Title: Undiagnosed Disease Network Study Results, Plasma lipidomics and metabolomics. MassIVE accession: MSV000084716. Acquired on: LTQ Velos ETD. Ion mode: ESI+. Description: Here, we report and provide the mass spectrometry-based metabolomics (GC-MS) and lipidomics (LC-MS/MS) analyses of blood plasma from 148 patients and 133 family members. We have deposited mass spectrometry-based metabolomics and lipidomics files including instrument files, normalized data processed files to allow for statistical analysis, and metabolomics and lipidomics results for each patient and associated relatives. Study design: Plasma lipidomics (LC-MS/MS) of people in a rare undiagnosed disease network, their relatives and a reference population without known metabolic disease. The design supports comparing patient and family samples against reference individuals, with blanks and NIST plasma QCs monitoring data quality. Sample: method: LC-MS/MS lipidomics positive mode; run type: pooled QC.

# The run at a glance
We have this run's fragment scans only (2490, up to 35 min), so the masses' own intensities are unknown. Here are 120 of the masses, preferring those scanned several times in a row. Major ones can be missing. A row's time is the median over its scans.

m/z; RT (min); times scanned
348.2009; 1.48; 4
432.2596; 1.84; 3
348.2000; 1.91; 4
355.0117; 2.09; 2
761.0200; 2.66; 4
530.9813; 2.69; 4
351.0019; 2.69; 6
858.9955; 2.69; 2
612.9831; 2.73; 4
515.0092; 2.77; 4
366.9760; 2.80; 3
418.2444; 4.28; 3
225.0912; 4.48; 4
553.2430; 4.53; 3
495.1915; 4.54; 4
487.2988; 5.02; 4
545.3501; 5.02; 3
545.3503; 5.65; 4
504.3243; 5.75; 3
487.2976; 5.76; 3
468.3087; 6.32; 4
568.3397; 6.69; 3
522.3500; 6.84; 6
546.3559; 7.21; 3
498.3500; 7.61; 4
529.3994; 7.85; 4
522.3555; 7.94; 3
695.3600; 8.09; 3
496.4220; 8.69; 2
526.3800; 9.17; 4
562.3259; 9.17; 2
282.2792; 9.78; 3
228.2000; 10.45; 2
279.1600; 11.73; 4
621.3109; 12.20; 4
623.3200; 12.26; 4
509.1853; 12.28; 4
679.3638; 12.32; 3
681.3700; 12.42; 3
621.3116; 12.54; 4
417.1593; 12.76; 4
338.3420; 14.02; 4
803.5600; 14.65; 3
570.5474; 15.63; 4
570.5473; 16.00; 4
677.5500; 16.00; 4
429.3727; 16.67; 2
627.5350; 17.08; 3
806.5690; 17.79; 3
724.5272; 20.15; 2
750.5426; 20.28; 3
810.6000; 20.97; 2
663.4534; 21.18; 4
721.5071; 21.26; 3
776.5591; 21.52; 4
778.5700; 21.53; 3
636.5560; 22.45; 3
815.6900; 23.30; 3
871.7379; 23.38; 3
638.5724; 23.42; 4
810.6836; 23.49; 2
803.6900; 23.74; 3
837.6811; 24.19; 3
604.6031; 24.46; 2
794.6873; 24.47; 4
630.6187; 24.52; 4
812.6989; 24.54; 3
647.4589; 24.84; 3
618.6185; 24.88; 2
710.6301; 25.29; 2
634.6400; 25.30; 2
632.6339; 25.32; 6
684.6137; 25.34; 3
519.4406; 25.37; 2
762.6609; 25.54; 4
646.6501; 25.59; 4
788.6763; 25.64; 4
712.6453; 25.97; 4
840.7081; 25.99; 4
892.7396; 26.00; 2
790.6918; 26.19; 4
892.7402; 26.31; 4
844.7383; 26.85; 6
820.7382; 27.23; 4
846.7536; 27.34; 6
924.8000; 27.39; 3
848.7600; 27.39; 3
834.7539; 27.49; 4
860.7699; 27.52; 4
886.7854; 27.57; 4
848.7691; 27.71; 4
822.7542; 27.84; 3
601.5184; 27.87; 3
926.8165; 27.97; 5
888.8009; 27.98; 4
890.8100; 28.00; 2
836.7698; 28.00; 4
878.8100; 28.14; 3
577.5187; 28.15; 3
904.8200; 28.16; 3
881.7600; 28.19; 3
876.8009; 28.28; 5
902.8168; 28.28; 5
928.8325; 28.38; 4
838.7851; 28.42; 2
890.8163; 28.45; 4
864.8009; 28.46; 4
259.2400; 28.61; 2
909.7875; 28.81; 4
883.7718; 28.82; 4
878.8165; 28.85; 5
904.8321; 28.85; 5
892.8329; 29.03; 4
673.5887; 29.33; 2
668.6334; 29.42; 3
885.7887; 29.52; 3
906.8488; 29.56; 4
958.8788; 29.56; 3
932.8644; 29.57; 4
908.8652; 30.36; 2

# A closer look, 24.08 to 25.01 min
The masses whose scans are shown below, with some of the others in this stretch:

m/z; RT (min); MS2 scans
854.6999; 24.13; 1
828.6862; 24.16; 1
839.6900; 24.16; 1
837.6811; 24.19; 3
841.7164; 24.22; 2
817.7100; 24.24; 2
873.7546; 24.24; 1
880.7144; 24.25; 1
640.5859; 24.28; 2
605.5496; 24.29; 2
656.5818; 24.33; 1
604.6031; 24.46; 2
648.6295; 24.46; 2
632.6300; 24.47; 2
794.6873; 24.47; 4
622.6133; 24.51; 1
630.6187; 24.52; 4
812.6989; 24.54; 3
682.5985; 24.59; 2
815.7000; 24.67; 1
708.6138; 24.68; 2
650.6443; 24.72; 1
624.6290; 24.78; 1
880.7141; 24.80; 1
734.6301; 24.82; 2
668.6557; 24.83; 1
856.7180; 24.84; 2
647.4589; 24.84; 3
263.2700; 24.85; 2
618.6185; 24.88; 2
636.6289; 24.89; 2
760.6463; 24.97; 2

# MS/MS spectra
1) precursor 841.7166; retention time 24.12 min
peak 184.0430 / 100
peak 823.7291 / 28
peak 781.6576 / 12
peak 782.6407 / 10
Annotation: Likely the lipid SM 44:2;O2 (C49H97N2O6P, [M+H]+). A better scan would help confirm this.
Peak formulas, by exact mass:
  782.6407: C46H89NO6P+
  781.6576: C46H90N2O5P+

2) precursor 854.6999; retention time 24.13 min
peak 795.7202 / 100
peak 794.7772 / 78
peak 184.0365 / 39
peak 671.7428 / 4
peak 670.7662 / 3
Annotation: Tentative composition C50H97NO7P+. A better scan would help confirm this. Much of the strong signal is not assigned to this ion.

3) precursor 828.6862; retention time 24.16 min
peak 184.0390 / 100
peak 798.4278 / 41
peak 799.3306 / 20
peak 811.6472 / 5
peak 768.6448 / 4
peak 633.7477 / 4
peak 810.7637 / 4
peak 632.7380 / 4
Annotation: Likely the lipid PC O-40:2 (C48H94NO7P, [M+H]+). A better scan would help confirm this.
Peak formulas, by exact mass:
  184.0390: C11H6NO2+

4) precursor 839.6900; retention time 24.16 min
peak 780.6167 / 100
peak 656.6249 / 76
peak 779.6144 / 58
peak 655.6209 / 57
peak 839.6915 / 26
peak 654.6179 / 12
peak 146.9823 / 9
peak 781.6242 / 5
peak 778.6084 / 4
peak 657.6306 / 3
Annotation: A weak lead: SM 42:1;O2, C47H95N2O6P, [M+Na]+. What was isolated is the M+2 isotope of that ion.

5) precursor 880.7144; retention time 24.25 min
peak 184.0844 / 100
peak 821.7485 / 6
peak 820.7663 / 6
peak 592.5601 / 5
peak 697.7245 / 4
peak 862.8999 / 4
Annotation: Tentative composition C52H99NO7P+. A better scan would help confirm this.

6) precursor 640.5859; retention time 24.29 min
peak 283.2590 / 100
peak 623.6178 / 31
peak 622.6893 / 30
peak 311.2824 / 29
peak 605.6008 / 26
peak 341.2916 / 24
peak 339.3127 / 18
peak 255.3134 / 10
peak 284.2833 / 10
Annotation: Tentative composition C39H78NO5+. Much of the strong signal is not assigned to this ion.

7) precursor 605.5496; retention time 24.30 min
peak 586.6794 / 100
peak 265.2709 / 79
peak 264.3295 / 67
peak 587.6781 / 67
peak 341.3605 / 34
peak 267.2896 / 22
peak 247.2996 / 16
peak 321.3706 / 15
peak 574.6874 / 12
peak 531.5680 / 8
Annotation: The ion is C39H73O4+. A better scan would help confirm this.

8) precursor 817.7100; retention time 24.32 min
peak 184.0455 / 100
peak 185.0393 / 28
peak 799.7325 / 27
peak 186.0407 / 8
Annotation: Tentative composition C47H98N2O6P+. A better scan would help confirm this. Much of the strong signal is not assigned to this ion.

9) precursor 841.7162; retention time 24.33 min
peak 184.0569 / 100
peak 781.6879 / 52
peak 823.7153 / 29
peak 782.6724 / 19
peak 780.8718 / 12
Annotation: Tentative composition C49H98N2O6P+. A better scan would help confirm this.

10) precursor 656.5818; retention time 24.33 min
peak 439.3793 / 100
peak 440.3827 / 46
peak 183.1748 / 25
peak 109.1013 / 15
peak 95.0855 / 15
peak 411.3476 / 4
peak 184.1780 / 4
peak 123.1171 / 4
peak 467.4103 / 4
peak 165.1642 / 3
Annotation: [M+NH4]+ of TG 36:0, C39H74O6 (rule-based lipid annotation). Sum composition; the individual chains are not resolved.
Peak formulas, by exact mass:
  439.3793: C27H51O4+
  411.3476: C25H47O4+
  183.1748: C12H23O+
  109.1013: C8H13+
  95.0855: C7H11+

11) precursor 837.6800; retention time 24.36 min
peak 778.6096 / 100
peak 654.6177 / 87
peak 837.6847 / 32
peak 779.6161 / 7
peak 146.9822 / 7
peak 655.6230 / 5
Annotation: Likely the lipid SM 42:1;O2 (C47H95N2O6P, [M+Na]+).
Peak formulas, by exact mass:
  837.6847: C47H95N2NaO6P+ precursor
  778.6096: C44H86NNaO6P+
  146.9822: C2H5NaO4P+

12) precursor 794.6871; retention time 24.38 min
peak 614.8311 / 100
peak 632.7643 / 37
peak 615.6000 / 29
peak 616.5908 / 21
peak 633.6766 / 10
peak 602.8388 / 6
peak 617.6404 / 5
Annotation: The ion is C48H92NO7+. A better scan would help confirm this. Much of the strong signal is not assigned to this ion.

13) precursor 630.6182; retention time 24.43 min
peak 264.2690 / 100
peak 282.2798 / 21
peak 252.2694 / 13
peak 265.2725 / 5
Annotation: The ion is C42H80NO2+. Likely class: Sphingolipids.
Peak formulas, by exact mass:
  282.2798: C18H36NO+
  264.2690: C18H34N+
  252.2694: C17H34N+

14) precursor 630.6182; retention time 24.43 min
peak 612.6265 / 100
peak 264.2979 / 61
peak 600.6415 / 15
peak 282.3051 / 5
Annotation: Likely inorganic or metal-containing ion. A better scan would help confirm this.

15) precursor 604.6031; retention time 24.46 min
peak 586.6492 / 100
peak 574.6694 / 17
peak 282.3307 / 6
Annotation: The ion is C40H78NO2+. A better scan would help confirm this. Much of the strong signal is not assigned to this ion.

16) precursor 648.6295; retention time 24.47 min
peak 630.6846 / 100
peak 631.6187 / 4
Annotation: The ion is C42H82NO3+. A better scan would help confirm this. Much of the strong signal is not assigned to this ion.

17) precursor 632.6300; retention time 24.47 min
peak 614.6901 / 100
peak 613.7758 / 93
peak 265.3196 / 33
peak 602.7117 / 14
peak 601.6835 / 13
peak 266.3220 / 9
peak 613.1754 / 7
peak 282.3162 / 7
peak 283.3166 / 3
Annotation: Likely inorganic or metal-containing ion.

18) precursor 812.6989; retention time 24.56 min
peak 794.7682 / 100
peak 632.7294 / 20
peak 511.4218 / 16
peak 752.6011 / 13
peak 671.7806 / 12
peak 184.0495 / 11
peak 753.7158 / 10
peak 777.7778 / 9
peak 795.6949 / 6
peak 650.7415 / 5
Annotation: Tentative composition C48H94NO8+. A better scan would help confirm this. Much of the strong signal is not assigned to this ion.

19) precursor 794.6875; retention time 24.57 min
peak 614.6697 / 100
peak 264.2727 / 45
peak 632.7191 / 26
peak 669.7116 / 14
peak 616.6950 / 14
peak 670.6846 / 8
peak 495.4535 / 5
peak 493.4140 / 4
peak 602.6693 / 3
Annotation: Likely the lipid HexCer 42:1;O2 (C48H93NO8, [M+H-H2O]+). A better scan would help confirm this.
Peak formulas, by exact mass:
  670.6846: C46H88NO+

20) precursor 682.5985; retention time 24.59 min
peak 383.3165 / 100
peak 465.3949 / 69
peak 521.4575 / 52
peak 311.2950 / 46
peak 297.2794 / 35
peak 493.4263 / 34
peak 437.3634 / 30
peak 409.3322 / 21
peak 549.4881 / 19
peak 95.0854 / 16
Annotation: triacylglycerol; TG 38:1; C41H76O6; [M+NH4]+. Sum composition; the individual chains are not resolved.
Peak formulas, by exact mass:
  549.4881: C35H65O4+
  521.4575: C33H61O4+
  493.4263: C31H57O4+
  465.3949: C29H53O4+
  437.3634: C27H49O4+
  409.3322: C25H45O4+
  383.3165: C23H43O4+
  311.2950: C20H39O2+
  297.2794: C19H37O2+
  95.0854: C7H11+

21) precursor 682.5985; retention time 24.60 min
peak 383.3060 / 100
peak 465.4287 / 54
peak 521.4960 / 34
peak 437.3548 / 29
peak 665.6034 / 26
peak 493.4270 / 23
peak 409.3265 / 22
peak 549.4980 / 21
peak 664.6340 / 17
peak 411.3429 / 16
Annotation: Tentative composition C41H80NO6+.

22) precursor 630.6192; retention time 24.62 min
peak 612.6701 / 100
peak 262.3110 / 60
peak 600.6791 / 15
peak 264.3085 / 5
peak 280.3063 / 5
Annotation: The ion is C42H80NO2+. A better scan would help confirm this. Much of the strong signal is not assigned to this ion.

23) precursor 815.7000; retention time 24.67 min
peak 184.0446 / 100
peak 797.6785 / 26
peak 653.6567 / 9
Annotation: Tentative composition C47H96N2O6P+.

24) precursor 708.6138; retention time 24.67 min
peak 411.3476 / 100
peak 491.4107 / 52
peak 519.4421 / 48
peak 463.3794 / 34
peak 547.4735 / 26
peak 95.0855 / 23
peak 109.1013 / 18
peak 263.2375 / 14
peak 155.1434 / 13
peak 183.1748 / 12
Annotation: triacylglycerol; TG 40:2; C43H78O6; [M+NH4]+. Sum composition; the individual chains are not resolved.
Peak formulas, by exact mass:
  547.4735: C35H63O4+
  519.4421: C33H59O4+
  491.4107: C31H55O4+
  463.3794: C29H51O4+
  411.3476: C25H47O4+
  263.2375: C18H31O+
  183.1748: C12H23O+
  155.1434: C10H19O+
  109.1013: C8H13+
  95.0855: C7H11+

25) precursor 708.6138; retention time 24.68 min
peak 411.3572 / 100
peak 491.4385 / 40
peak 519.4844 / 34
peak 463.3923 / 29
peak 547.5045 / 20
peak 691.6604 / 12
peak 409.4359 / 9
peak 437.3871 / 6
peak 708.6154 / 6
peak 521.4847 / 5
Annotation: The ion is C43H82NO6+. A better scan would help confirm this.

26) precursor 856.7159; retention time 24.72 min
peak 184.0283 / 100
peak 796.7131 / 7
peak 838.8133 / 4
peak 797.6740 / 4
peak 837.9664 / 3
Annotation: Tentative composition C50H99NO7P+. A better scan would help confirm this.
Peak formulas, by exact mass:
  184.0283: C8H9O3P+•

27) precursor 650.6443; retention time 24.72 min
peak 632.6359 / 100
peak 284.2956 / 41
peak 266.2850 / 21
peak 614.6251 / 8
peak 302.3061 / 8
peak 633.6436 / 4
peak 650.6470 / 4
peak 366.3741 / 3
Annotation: A weak lead: Cer 42:1;O2, C42H83NO3, [M+H]+.
Peak formulas, by exact mass:
  650.6470: C42H84NO3+ precursor
  632.6359: C42H82NO2+
  614.6251: C42H80NO+
  302.3061: C18H40NO2+
  284.2956: C18H38NO+
  266.2850: C18H36N+

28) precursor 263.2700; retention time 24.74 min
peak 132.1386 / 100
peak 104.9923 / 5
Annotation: Tentative composition C14H35N2O2+.
Peak formulas, by exact mass:
  132.1386: C7H18NO+

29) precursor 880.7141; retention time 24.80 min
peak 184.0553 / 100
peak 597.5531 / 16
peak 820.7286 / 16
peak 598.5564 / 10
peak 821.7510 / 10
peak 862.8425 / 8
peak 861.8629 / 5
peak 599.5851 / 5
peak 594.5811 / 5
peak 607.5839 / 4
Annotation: Tentative composition C52H99NO7P+. A better scan would help confirm this.

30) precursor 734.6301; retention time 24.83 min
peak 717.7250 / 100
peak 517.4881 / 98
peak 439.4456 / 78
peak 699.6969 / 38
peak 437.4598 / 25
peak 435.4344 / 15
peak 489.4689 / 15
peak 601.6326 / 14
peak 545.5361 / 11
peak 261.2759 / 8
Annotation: The ion is C45H84NO6+. A better scan would help confirm this. Much of the strong signal is not assigned to this ion.

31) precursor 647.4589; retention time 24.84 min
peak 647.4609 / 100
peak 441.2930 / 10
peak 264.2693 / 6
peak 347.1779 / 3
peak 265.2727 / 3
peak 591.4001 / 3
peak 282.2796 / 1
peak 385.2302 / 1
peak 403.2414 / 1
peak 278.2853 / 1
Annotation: Ion C42H64O3P+, likely [M+H]+ of C42H63O3P; structure open. Likely class: Benzene and substituted derivatives.
Peak formulas, by exact mass:
  647.4609: C42H64O3P+ precursor
  591.4001: C38H56O3P+
  403.2414: C24H36O3P+
  347.1779: C20H28O3P+

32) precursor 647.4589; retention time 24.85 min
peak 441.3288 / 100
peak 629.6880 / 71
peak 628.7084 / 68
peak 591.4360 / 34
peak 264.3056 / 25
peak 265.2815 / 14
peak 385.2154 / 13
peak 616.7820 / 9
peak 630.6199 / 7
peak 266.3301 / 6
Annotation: Tentative composition C42H64O3P+. A better scan would help confirm this.

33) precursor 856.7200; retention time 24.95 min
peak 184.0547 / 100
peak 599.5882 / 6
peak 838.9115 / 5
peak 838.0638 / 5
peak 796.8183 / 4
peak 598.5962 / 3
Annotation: Tentative composition C50H99NO7P+. A better scan would help confirm this. Much of the strong signal is not assigned to this ion.

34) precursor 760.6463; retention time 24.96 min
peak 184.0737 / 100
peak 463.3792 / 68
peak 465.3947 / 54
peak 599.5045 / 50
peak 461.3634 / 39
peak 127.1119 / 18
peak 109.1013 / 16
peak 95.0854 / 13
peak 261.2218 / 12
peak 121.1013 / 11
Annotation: [M+NH4]+ of TG 44:4, C47H82O6 (rule-based lipid annotation). Sum composition; the individual chains are not resolved.
Peak formulas, by exact mass:
  599.5045: C39H67O4+
  465.3947: C29H53O4+
  463.3792: C29H51O4+
  461.3634: C29H49O4+
  261.2218: C18H29O+
  127.1119: C8H15O+
  121.1013: C9H13+
  109.1013: C8H13+
  95.0854: C7H11+

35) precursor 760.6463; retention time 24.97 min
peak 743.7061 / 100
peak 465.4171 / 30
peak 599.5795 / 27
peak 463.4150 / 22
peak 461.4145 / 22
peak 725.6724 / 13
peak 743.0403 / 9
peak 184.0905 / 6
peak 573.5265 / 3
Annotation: The ion is C47H86NO6+. A better scan would help confirm this. Much of the strong signal is not assigned to this ion.

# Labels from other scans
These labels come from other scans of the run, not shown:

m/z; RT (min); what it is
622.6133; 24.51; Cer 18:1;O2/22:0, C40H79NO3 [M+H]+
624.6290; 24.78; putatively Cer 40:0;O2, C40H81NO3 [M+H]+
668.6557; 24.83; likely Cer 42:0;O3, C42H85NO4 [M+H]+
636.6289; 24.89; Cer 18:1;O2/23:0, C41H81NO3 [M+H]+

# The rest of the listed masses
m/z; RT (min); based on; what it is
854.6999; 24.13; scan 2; tentatively C50H97NO7P+ (the spectrum may be mixed)
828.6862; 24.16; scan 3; likely PC O-40:2, C48H94NO7P [M+H]+
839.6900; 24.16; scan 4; perhaps an isotope peak of C47H95N2NaO6P+
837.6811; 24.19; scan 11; likely SM 42:1;O2, C47H95N2O6P [M+Na]+
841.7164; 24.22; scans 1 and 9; likely SM 44:2;O2, C49H97N2O6P [M+H]+
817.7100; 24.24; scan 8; tentatively C47H98N2O6P+ (the spectrum may be mixed)
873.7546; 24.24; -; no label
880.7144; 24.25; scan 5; tentatively C52H99NO7P+
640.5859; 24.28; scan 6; tentatively C39H78NO5+ (the spectrum may be mixed)
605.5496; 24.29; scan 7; probably C39H73O4+
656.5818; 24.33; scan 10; TG 36:0, C39H74O6 [M+NH4]+
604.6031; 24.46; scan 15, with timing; probably [M+H-H2O]+ of the molecule that gives 622.6133 (Cer 18:1;O2/22:0)
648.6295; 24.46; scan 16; probably C42H82NO3+ (the spectrum may be mixed)
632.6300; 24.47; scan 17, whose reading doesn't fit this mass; no label
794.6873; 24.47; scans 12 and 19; likely HexCer 42:1;O2, C48H93NO8 [M+H-H2O]+
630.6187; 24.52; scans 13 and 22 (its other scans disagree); C42H80NO2+
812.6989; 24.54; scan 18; tentatively C48H94NO8+ (the spectrum may be mixed)
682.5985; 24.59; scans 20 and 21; TG 38:1, C41H76O6 [M+NH4]+
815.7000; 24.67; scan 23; tentatively C47H96N2O6P+
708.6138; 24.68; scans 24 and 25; TG 40:2, C43H78O6 [M+NH4]+
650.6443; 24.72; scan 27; tentatively Cer 42:1;O2, C42H83NO3 [M+H]+
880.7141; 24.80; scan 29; tentatively C52H99NO7P+
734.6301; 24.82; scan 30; probably C45H84NO6+ (the spectrum may be mixed)
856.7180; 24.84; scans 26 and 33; tentatively C50H99NO7P+
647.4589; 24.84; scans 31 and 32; probably C42H63O3P [M+H]+
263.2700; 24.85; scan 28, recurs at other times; tentatively C14H35N2O2+ (perhaps background, or a peak's tail)
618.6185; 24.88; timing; probably [M+H-H2O]+ of the molecule that gives 636.6289 (Cer 18:1;O2/23:0)
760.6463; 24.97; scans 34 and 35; TG 44:4, C47H82O6 [M+NH4]+

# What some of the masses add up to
- At 24.51 min, 2 masses probably come from one molecule, Cer 18:1;O2/22:0 (C40H79NO3): 622.6133 [M+H]+ and 604.6031 [M+H-H2O]+.
- At 24.89 min, 2 masses probably come from one molecule, Cer 18:1;O2/23:0 (C41H81NO3): 636.6289 [M+H]+ and 618.6185 [M+H-H2O]+.